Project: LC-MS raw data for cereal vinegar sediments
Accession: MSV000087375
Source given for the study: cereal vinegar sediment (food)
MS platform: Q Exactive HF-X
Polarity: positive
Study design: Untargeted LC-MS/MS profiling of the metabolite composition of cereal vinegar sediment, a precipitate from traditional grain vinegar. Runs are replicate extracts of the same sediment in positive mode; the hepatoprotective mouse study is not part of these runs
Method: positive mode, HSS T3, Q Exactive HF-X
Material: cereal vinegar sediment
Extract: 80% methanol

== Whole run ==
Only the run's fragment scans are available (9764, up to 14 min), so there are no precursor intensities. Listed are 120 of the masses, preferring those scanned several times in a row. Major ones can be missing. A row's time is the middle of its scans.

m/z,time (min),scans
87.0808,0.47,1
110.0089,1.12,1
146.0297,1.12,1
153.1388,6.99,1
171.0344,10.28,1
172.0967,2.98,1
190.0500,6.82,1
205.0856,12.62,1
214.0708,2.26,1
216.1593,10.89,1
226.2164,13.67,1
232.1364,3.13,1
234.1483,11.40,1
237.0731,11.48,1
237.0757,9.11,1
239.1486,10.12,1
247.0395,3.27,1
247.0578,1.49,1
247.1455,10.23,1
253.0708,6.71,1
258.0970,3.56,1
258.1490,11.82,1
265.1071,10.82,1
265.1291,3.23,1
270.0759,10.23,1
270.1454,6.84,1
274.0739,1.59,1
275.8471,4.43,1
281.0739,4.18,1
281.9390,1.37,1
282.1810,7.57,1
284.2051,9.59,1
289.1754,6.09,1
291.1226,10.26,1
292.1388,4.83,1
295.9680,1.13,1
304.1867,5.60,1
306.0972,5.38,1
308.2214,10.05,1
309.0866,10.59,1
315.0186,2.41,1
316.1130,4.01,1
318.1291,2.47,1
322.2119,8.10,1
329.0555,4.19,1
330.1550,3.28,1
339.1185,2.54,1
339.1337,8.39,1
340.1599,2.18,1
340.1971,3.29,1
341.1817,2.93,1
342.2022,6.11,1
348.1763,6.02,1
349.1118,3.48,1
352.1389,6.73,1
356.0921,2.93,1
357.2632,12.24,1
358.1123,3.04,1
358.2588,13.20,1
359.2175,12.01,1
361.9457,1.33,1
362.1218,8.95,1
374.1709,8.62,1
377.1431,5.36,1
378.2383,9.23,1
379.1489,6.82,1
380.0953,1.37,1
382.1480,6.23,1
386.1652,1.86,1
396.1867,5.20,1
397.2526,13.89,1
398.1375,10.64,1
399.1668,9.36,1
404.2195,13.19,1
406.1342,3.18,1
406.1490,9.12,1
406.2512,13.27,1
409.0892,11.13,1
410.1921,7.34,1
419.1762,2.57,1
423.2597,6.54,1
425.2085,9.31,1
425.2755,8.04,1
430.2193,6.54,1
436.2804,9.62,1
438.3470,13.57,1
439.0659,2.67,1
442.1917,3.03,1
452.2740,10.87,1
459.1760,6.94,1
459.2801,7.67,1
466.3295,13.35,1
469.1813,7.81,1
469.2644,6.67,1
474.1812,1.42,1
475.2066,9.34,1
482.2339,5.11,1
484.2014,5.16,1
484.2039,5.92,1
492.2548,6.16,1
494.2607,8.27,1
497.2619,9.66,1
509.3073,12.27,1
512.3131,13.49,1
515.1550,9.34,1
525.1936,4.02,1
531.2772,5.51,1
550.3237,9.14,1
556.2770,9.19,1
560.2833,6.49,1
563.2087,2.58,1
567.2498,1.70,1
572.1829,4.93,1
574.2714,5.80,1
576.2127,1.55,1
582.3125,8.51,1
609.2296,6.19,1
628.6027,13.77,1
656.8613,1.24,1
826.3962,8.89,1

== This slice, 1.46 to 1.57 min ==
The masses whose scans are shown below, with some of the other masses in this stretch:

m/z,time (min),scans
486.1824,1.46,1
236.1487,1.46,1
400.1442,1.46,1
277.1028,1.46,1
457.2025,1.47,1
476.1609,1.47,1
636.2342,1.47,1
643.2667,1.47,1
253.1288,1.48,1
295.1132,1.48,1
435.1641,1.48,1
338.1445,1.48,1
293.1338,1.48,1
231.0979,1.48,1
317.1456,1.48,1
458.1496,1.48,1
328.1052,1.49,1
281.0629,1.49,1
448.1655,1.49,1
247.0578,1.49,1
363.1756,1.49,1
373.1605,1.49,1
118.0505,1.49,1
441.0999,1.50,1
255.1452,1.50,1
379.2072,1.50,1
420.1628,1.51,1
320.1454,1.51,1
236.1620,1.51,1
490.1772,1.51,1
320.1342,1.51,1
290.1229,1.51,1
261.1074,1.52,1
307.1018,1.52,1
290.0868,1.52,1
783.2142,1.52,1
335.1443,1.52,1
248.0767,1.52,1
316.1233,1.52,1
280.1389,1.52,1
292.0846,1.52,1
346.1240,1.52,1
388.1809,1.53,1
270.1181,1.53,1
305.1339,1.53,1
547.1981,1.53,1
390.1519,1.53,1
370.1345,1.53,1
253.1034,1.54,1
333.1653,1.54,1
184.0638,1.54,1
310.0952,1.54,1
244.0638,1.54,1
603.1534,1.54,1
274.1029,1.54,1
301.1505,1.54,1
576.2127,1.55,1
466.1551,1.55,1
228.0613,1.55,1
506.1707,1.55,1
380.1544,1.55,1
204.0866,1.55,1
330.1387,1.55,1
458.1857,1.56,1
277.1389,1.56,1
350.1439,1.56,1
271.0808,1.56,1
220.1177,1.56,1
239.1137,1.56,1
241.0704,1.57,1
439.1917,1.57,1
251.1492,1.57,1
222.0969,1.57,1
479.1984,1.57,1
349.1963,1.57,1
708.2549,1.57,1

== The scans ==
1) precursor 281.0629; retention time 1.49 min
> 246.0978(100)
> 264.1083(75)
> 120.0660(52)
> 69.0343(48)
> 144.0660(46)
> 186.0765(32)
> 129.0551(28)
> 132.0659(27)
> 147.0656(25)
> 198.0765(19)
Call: Low-mass fragments fit 129.0551 C6H9O3+, 120.0660 C4H10NO3+, 69.0343 C4H5O+. Formula: undetermined. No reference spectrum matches.

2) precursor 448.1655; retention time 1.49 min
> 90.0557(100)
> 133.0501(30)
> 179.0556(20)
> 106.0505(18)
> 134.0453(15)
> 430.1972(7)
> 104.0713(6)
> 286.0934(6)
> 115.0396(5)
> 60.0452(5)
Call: Low-mass fragments fit 133.0501 C5H9O4+, 106.0505 C3H8NO3+, 104.0713 C4H10NO2+, 90.0557 C3H8NO2+. Formula: undetermined. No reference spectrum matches.

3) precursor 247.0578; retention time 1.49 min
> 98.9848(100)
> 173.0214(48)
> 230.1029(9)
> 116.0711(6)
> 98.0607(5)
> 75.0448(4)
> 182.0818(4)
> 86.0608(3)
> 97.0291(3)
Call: [M+H]+ of C6H15O8P, probably glycero-3-phospho-(1'-glycerol), O=P(O)(OCC(O)CO)OCC(O)CO. (p = 0.71).
Peak formulas, by exact mass:
173.0214 C3H10O6P+ (loss of C3H6O2)
98.9848 H4O4P+ (loss of C6H12O4)
Ranked candidates for C6H15O8P [M+H]+:
glycero-3-phospho-(1'-glycerol), O=P(O)(OCC(O)CO)OCC(O)CO: 0.71
O=P(O)(OCC(O)CO)OC(CO)CO: 0.04
something else: 0.25

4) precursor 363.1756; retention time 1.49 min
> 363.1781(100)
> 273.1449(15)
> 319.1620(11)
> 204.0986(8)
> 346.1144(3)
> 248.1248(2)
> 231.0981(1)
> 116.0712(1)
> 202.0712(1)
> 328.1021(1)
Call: Low-mass fragments fit 116.0712 C5H10NO2+. Formula: undetermined. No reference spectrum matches.

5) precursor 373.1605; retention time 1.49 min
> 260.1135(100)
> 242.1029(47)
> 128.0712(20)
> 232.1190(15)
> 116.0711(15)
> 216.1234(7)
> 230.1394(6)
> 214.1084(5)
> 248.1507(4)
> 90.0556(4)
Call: Formula candidates: C16H25N2O8+ 0.62. Assuming C16H25N2O8+: assigned product ions: 260.1135 C11H18NO6+, 248.1507 C11H22NO5+, 242.1029 C11H16NO5+, 232.1190 C10H18NO5+, 230.1394 C11H20NO4+, 216.1234 C10H18NO4+, 214.1084 C10H16NO4+, 128.0712 C6H10NO2+, 116.0711 C5H10NO2+, 90.0556 C3H8NO2+. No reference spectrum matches.

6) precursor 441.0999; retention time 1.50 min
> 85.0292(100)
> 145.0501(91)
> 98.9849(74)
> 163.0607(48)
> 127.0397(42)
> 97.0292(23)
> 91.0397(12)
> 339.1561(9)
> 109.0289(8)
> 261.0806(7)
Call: Likely formula C12H25O15P ([M+H]+, ion C12H26O15P+). (p = 0.85).
Peak formulas, by exact mass:
163.0607 C6H11O5+
145.0501 C6H9O4+
127.0397 C6H7O3+
109.0289 C6H5O2+
98.9849 H4O4P+
97.0292 C5H5O2+
91.0397 C3H7O3+
85.0292 C4H5O2+

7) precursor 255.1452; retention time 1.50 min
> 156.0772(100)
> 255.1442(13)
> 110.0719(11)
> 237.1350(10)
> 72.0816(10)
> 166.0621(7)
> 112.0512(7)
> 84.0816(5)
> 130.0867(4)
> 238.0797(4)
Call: [M+H]+ of C11H18N4O3; a weak lead is valylhistidine, CC(C)C(N)C(=O)NC(Cc1cnc[nH]1)C(=O)O or something close to it. (p = 0.64). Class: Carboxylic acids and derivatives.
Peak formulas, by exact mass:
255.1442 C11H19N4O3+ precursor
237.1350 C11H17N4O2+ (loss of H2O)
166.0621 C7H8N3O2+ (loss of C4H11NO)
156.0772 C6H10N3O2+ (loss of C5H9NO)
112.0512 C4H6N3O+ (loss of C7H13NO2)
110.0719 C5H8N3+ (loss of C6H11NO3)
84.0816 C5H10N+ (loss of C6H9N3O3)
72.0816 C4H10N+ (loss of C7H9N3O3)

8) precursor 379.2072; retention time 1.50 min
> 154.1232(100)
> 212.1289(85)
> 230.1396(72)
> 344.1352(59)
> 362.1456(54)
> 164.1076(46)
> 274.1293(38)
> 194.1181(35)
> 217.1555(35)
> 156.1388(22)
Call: Likely formula C16H30N2O8 ([M+H]+, ion C16H31N2O8+). (p = 0.72).
Peak formulas, by exact mass:
274.1293 C12H20NO6+ (loss of C4H11NO2)
230.1396 C11H20NO4+ (loss of C5H11NO4)
217.1555 C10H21N2O3+ (loss of C6H10O5)
212.1289 C11H18NO3+ (loss of C5H13NO5)
194.1181 C11H16NO2+
164.1076 C10H14NO+
156.1388 C9H18NO+
154.1232 C9H16NO+

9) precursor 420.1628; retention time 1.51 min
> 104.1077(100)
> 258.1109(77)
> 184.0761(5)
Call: Mass differences fit C6H10O5 to 258.1109. Formula candidates: C19H27NNaO8+ 0.59. If right, neutral C19H27NO8, [M+Na]+. Assuming C19H27NNaO8+: fragment formulas: 258.1109 C13H17NNaO3+, 184.0761 C12H10NO+, 104.1077 C5H14NO+. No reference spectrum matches.

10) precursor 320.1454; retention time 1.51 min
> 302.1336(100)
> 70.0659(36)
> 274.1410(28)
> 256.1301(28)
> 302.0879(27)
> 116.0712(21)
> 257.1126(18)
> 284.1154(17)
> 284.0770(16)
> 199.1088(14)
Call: Mass differences fit CH2O2 to 274.1410, CH2O2 + H2O to 256.1301. Low-mass fragments fit 116.0712 C5H10NO2+, 70.0659 C4H8N+. Possible markers: 70.0659 (proline immonium). Formula: undetermined. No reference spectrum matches.

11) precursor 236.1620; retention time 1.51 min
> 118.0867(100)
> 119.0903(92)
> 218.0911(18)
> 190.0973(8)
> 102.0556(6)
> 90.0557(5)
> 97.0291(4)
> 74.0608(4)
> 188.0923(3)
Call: Low-mass fragments fit 118.0867 C5H12NO2+, 102.0556 C4H8NO2+, 90.0557 C3H8NO2+. Formula: undetermined. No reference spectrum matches.

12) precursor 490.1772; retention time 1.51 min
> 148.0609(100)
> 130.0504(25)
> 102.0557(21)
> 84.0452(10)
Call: Likely magnesium adduct ion: MgC17H30N4O11+. (p = 0.56)

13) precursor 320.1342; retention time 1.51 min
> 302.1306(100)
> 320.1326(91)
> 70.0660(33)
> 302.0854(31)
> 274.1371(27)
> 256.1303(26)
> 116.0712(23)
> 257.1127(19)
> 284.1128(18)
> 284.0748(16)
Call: Low-mass fragments fit 116.0712 C5H10NO2+, 70.0660 C4H8N+. Possible markers: 70.0660 (proline immonium). Formula: undetermined. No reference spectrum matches.

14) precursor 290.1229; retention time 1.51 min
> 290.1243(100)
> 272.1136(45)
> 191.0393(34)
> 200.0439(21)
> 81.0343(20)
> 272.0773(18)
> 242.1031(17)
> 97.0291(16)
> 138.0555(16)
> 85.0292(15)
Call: Mass differences fit H2O to 272.1136. Low-mass fragments fit 138.0555 C7H8NO2+, 97.0291 C5H5O2+, 85.0292 C4H5O2+, 81.0343 C5H5O+. Formula: undetermined. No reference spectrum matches.

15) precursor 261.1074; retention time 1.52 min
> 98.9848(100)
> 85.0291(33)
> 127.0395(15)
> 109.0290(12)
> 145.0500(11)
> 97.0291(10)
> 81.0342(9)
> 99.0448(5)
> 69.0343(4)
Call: Low-mass fragments fit 127.0395 C6H7O3+, 109.0290 C6H5O2+, 99.0448 C5H7O2+, 97.0291 C5H5O2+, 85.0291 C4H5O2+, 81.0342 C5H5O+. Formula: undetermined. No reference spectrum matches.

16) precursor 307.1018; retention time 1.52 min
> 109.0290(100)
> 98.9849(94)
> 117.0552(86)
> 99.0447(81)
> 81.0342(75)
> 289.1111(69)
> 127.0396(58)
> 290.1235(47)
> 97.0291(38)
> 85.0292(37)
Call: Mass differences fit C6H12O6 to 127.0396. Low-mass fragments fit 127.0396 C6H7O3+, 117.0552 C5H9O3+, 109.0290 C6H5O2+, 99.0447 C5H7O2+, 97.0291 C5H5O2+, 85.0292 C4H5O2+, 81.0342 C5H5O+. Formula: undetermined. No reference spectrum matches.

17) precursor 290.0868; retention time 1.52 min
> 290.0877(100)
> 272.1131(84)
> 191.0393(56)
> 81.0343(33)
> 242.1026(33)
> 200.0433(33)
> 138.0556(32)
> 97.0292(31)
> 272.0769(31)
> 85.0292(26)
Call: Best ion formula, uncertain: C11H16NO8+. (p = 0.72).
Peak formulas, by exact mass:
290.0877 C11H16NO8+ precursor
272.0769 C11H14NO7+ (loss of H2O)
138.0556 C7H8NO2+ (loss of C4H8O6)
97.0292 C5H5O2+ (loss of C6H11NO6)
85.0292 C4H5O2+
81.0343 C5H5O+

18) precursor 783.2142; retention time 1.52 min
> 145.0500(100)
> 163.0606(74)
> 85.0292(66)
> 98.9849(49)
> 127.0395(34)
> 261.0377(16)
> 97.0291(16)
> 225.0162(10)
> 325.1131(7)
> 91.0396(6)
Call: Low-mass fragments fit 127.0395 C6H7O3+, 97.0291 C5H5O2+, 91.0396 C3H7O3+, 85.0292 C4H5O2+. Formula: undetermined. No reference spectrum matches.

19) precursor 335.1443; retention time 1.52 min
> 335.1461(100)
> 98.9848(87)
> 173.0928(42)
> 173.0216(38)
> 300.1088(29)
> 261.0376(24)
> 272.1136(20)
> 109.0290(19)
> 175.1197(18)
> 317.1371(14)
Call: Mass differences fit H2O + NH3 to 300.1088, C6H10O5 to 173.0928. Low-mass fragments fit 173.0928 C7H13N2O3+, 109.0290 C6H5O2+. Formula candidates: C12H20N6NaO4+ 0.15. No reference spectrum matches.

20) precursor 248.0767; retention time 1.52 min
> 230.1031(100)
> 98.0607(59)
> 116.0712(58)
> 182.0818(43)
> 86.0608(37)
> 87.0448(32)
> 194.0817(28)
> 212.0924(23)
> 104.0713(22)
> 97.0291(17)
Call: Likely formula C9H13NO7 ([M+H]+, ion C9H14NO7+). (p = 0.86).
Peak formulas, by exact mass:
116.0712 C5H10NO2+ (loss of C4H4O5)
104.0713 C4H10NO2+ (loss of C5H4O5)
98.0607 C5H8NO+ (loss of C4H6O6)
97.0291 C5H5O2+ (loss of C4H9NO5)
87.0448 C4H7O2+ (loss of C5H7NO5)
86.0608 C4H8NO+ (loss of C5H6O6)

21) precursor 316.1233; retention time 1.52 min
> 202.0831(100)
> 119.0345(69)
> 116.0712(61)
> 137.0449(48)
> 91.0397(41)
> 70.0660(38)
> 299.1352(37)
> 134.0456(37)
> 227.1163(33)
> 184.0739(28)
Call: Low-mass fragments fit 119.0345 C4H7O4+, 116.0712 C5H10NO2+, 91.0397 C3H7O3+, 70.0660 C4H8N+. Possible markers: 70.0660 (proline immonium). Formula: undetermined. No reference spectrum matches.

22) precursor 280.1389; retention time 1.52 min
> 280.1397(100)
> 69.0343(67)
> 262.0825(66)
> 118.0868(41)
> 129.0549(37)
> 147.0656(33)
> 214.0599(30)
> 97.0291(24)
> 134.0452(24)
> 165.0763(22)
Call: Best ion formula, uncertain: C11H22NO7+. (p = 0.74).
Peak formulas, by exact mass:
280.1397 C11H22NO7+ precursor
165.0763 C6H13O5+ (loss of C5H9NO2)
147.0656 C6H11O4+ (loss of C5H11NO3)
134.0452 C4H8NO4+ (loss of C7H14O3)
129.0549 C6H9O3+ (loss of C5H13NO4)
118.0868 C5H12NO2+ (loss of C6H10O5)
97.0291 C5H5O2+
69.0343 C4H5O+

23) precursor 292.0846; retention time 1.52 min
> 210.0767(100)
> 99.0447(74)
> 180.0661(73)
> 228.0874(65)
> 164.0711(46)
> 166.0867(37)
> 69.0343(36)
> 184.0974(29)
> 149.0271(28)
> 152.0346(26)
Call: Formula candidates: C11H18NO6S+ 0.86. If right, neutral C11H17NO6S, [M+H]+. Assuming C11H18NO6S+: peaks explained: 228.0874 C10H14NO5+, 210.0767 C10H12NO4+, 184.0974 C9H14NO3+, 180.0661 C9H10NO3+, 166.0867 C9H12NO2+, 164.0711 C9H10NO2+, 152.0346 C7H6NO3+, 149.0271 C5H9O3S+, 99.0447 C5H7O2+, 69.0343 C4H5O+. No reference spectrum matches.

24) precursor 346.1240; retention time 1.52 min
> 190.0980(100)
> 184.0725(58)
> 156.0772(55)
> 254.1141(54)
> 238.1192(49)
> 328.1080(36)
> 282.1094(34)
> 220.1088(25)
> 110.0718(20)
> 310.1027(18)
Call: Best formula C13H19N3O8 as [M+H]+; not identified further.
Peak formulas, by exact mass:
282.1094 C12H16N3O5+ (loss of CH2O2 + H2O)
254.1141 C11H16N3O4+ (loss of C2H4O4)
238.1192 C11H16N3O3+ (loss of C2H4O5)
220.1088 C11H14N3O2+ (loss of C2H6O6)
190.0980 C10H12N3O+ (loss of C3H8O7)
156.0772 C6H10N3O2+ (loss of C7H10O6)
110.0718 C5H8N3+

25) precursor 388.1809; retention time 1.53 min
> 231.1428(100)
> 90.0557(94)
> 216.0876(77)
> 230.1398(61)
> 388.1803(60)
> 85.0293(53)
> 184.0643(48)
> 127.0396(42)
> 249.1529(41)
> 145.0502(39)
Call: Low-mass fragments fit 145.0502 C6H9O4+, 127.0396 C6H7O3+, 90.0557 C3H8NO2+, 85.0293 C4H5O2+. Formula: undetermined. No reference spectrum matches.

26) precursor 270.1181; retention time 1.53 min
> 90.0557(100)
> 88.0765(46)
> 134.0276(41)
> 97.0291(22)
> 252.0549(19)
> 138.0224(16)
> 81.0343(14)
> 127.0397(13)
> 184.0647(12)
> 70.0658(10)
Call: Mass differences fit C6H12O6 to 90.0557. Low-mass fragments fit 127.0397 C6H7O3+, 97.0291 C5H5O2+, 90.0557 C3H8NO2+, 88.0765 C4H10NO+, 81.0343 C5H5O+, 70.0658 C4H8N+. Formula: undetermined. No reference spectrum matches.

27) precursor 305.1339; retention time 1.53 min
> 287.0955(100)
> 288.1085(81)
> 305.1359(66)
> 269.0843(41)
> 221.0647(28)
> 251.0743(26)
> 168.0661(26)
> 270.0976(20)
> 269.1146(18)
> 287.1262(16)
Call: Ion formula C12H21N2O7+; adduct and structure open. A better scan would help confirm this.

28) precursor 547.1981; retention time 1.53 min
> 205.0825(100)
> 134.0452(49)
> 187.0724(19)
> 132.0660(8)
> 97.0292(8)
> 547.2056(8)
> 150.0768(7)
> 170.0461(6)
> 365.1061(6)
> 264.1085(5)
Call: Low-mass fragments fit 150.0768 C5H12NO4+, 132.0660 C5H10NO3+, 97.0292 C5H5O2+. Formula: undetermined. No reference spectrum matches.

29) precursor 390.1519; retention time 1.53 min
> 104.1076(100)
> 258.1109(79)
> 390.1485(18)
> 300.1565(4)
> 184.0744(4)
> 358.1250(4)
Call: Mass differences fit C5H8O4 to 258.1109. Formula candidates: C18H25NNaO7+ 0.72; C16H28N3O4S2+ 0.16. If right, neutral C18H25NO7, [M+Na]+. Assuming C18H25NNaO7+: fragments: 258.1109 C13H17NNaO3+, 104.1076 C5H14NO+. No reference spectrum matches.

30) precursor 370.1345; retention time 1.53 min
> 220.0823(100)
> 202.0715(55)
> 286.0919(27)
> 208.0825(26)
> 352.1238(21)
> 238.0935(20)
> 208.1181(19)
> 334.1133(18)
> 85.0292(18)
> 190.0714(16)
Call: Likely formula C13H23NO11 ([M+H]+, ion C13H24NO11+). (p = 0.93).
Peak formulas, by exact mass:
238.0935 C8H16NO7+ (loss of C5H8O4)
220.0823 C8H14NO6+ (loss of C5H10O5)
208.1181 C8H18NO5+ (loss of C5H6O6)
208.0825 C7H14NO6+ (loss of C6H10O5)
202.0715 C8H12NO5+ (loss of C5H12O6)
190.0714 C7H12NO5+ (loss of C6H12O6)
85.0292 C4H5O2+

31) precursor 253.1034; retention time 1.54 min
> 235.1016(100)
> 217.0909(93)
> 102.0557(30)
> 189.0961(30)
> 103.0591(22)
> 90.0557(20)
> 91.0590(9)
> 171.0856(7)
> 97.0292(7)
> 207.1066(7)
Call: Low-mass fragments fit 102.0557 C4H8NO2+, 97.0292 C5H5O2+, 90.0557 C3H8NO2+. Formula: undetermined. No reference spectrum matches.

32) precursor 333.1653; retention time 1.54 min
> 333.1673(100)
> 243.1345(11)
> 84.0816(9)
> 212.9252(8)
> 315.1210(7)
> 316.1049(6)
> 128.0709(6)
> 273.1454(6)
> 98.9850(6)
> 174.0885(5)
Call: Best ion formula, uncertain: C14H25N2O7+. (p = 0.54).
Peak formulas, by exact mass:
333.1673 C14H25N2O7+ precursor
273.1454 C12H21N2O5+ (loss of C2H4O2)
243.1345 C11H19N2O4+ (loss of C3H6O3)
128.0709 C6H10NO2+
84.0816 C5H10N+

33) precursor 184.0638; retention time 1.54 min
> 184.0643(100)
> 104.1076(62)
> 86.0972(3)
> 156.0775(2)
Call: [M+H]+ of C5H13NO4S, probably choline sulfate, C[N+](C)(C)CCOS(=O)(=O)[O-]. (p = 0.81). Class: Organic sulfuric acids and derivatives.
Peak formulas, by exact mass:
184.0643 C5H14NO4S+ precursor
104.1076 C5H14NO+ choline
86.0972 C5H12N+ (loss of H2O4S)
Ranked candidates for C5H13NO4S [M+H]+:
choline sulfate, C[N+](C)(C)CCOS(=O)(=O)[O-]: 0.81
something else: 0.19

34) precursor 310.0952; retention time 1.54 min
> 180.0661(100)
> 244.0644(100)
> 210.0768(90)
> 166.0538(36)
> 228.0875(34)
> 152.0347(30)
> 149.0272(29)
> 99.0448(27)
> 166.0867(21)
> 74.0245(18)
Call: Best ion formula, uncertain: C11H20NO7S+. This ion alone may not settle the call. (p = 0.86).
Peak formulas, by exact mass:
244.0644 C10H14NO4S+
228.0875 C10H14NO5+
210.0768 C10H12NO4+
180.0661 C9H10NO3+
166.0867 C9H12NO2+
166.0538 C5H12NO3S+ (loss of C6H8O4)
152.0347 C7H6NO3+
149.0272 C5H9O3S+ (loss of C6H11NO4)
99.0448 C5H7O2+
74.0245 C2H4NO2+

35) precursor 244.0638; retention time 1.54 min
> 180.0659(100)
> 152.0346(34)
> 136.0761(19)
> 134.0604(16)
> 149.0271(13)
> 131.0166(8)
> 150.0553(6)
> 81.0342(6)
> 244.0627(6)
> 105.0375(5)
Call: Ion formula C10H14NO4S+; adduct and structure open. (p = 0.99).
Peak formulas, by exact mass:
244.0627 C10H14NO4S+ precursor
180.0659 C9H10NO3+ (loss of CH4OS)
152.0346 C7H6NO3+ (loss of C3H8OS)
150.0553 C8H8NO2+ (loss of C2H6O2S)
149.0271 C5H9O3S+ (loss of C5H5NO)
136.0761 C8H10NO+ (loss of C2H4O3S)
134.0604 C8H8NO+ (loss of C2H6O3S)
131.0166 C5H7O2S+ (loss of C5H7NO2)
105.0375 C4H9OS+ (loss of C6H5NO3)
81.0342 C5H5O+ (loss of C5H9NO3S)

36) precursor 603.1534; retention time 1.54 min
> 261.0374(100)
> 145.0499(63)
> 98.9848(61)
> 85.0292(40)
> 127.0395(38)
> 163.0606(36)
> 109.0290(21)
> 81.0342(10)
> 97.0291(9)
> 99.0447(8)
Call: Low-mass fragments fit 127.0395 C6H7O3+, 109.0290 C6H5O2+, 99.0447 C5H7O2+, 97.0291 C5H5O2+, 85.0292 C4H5O2+, 81.0342 C5H5O+. Formula: undetermined. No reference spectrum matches.

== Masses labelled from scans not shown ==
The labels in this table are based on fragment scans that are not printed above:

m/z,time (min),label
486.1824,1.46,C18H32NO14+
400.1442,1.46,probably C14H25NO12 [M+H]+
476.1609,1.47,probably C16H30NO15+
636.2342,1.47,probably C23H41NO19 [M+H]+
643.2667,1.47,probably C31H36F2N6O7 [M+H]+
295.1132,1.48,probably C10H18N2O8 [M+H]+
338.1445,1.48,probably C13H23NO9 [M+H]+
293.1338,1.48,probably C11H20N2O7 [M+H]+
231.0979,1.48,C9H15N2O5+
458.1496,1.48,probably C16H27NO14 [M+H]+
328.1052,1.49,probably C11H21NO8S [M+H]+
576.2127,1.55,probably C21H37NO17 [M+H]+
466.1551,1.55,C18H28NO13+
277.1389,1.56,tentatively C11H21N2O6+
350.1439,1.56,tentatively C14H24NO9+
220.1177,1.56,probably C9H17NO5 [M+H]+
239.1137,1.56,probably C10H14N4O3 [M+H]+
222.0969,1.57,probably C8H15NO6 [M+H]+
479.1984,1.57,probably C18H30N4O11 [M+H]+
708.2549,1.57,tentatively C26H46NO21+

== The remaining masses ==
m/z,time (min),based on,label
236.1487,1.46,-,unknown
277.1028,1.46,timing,probably [M+H-H2O]+ of the molecule that gives 295.1132 (C10H18N2O8)
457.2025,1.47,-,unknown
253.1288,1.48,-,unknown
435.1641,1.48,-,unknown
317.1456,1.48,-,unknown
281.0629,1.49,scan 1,unknown
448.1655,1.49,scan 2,unknown
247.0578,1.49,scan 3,"likely glycero-3-phospho-(1'-glycerol), C6H15O8P [M+H]+"
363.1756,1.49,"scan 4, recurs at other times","unknown (perhaps background, or a peak's tail)"
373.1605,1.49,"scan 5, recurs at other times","unknown (perhaps background, or a peak's tail)"
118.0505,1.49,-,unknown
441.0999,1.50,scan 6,probably C12H25O15P [M+H]+
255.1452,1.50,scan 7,"tentatively valylhistidine or an isomer, C11H18N4O3 [M+H]+"
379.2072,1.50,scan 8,probably C16H30N2O8 [M+H]+
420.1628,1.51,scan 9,unknown
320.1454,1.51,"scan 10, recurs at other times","unknown (perhaps background, or a peak's tail)"
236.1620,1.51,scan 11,unknown
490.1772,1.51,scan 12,probably a magnesium adduct ion
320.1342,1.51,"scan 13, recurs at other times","unknown (perhaps background, or a peak's tail)"
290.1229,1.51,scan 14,unknown
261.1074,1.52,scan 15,unknown
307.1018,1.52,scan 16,unknown
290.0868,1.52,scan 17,tentatively C11H16NO8+
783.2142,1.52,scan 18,unknown
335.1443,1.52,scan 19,unknown
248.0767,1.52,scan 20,probably C9H13NO7 [M+H]+
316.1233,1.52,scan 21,unknown
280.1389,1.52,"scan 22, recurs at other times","tentatively C11H22NO7+ (perhaps background, or a peak's tail)"
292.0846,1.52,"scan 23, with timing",probably [M+H-2H2O]+ of the molecule that gives 328.1052 (C11H21NO8S)
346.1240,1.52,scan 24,probably C13H19N3O8 [M+H]+
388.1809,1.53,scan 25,unknown
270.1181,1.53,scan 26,unknown
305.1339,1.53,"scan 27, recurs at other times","probably C12H21N2O7+ (perhaps background, or a peak's tail)"
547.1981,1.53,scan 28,unknown
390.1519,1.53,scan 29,unknown
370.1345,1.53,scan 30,probably C13H23NO11 [M+H]+
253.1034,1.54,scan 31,unknown
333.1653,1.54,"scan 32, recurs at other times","tentatively C14H25N2O7+ (perhaps background, or a peak's tail)"
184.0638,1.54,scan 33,"likely choline sulfate, C5H13NO4S [M+H]+"
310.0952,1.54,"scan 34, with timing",probably [M+H-H2O]+ of the molecule that gives 328.1052 (C11H21NO8S)
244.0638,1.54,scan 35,C10H14NO4S+
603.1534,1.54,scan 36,unknown
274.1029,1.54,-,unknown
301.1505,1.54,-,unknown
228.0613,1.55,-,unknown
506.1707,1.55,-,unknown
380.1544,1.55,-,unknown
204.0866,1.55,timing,probably [M+H-H2O]+ of the molecule that gives 222.0969 (C8H15NO6)
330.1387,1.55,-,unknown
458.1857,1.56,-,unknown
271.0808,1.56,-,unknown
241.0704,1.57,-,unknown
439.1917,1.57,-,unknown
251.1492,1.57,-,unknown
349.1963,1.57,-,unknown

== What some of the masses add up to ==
- At 1.48 min, 2 masses probably come from one molecule, C10H18N2O8: 295.1132 [M+H]+ and 277.1028 [M+H-H2O]+.
- At 1.49 min, 3 masses probably come from one molecule, C11H21NO8S: 328.1052 [M+H]+, 310.0952 [M+H-H2O]+ and 292.0846 [M+H-2H2O]+.
- At 1.57 min, 2 masses probably come from one molecule, C8H15NO6: 222.0969 [M+H]+ and 204.0866 [M+H-H2O]+.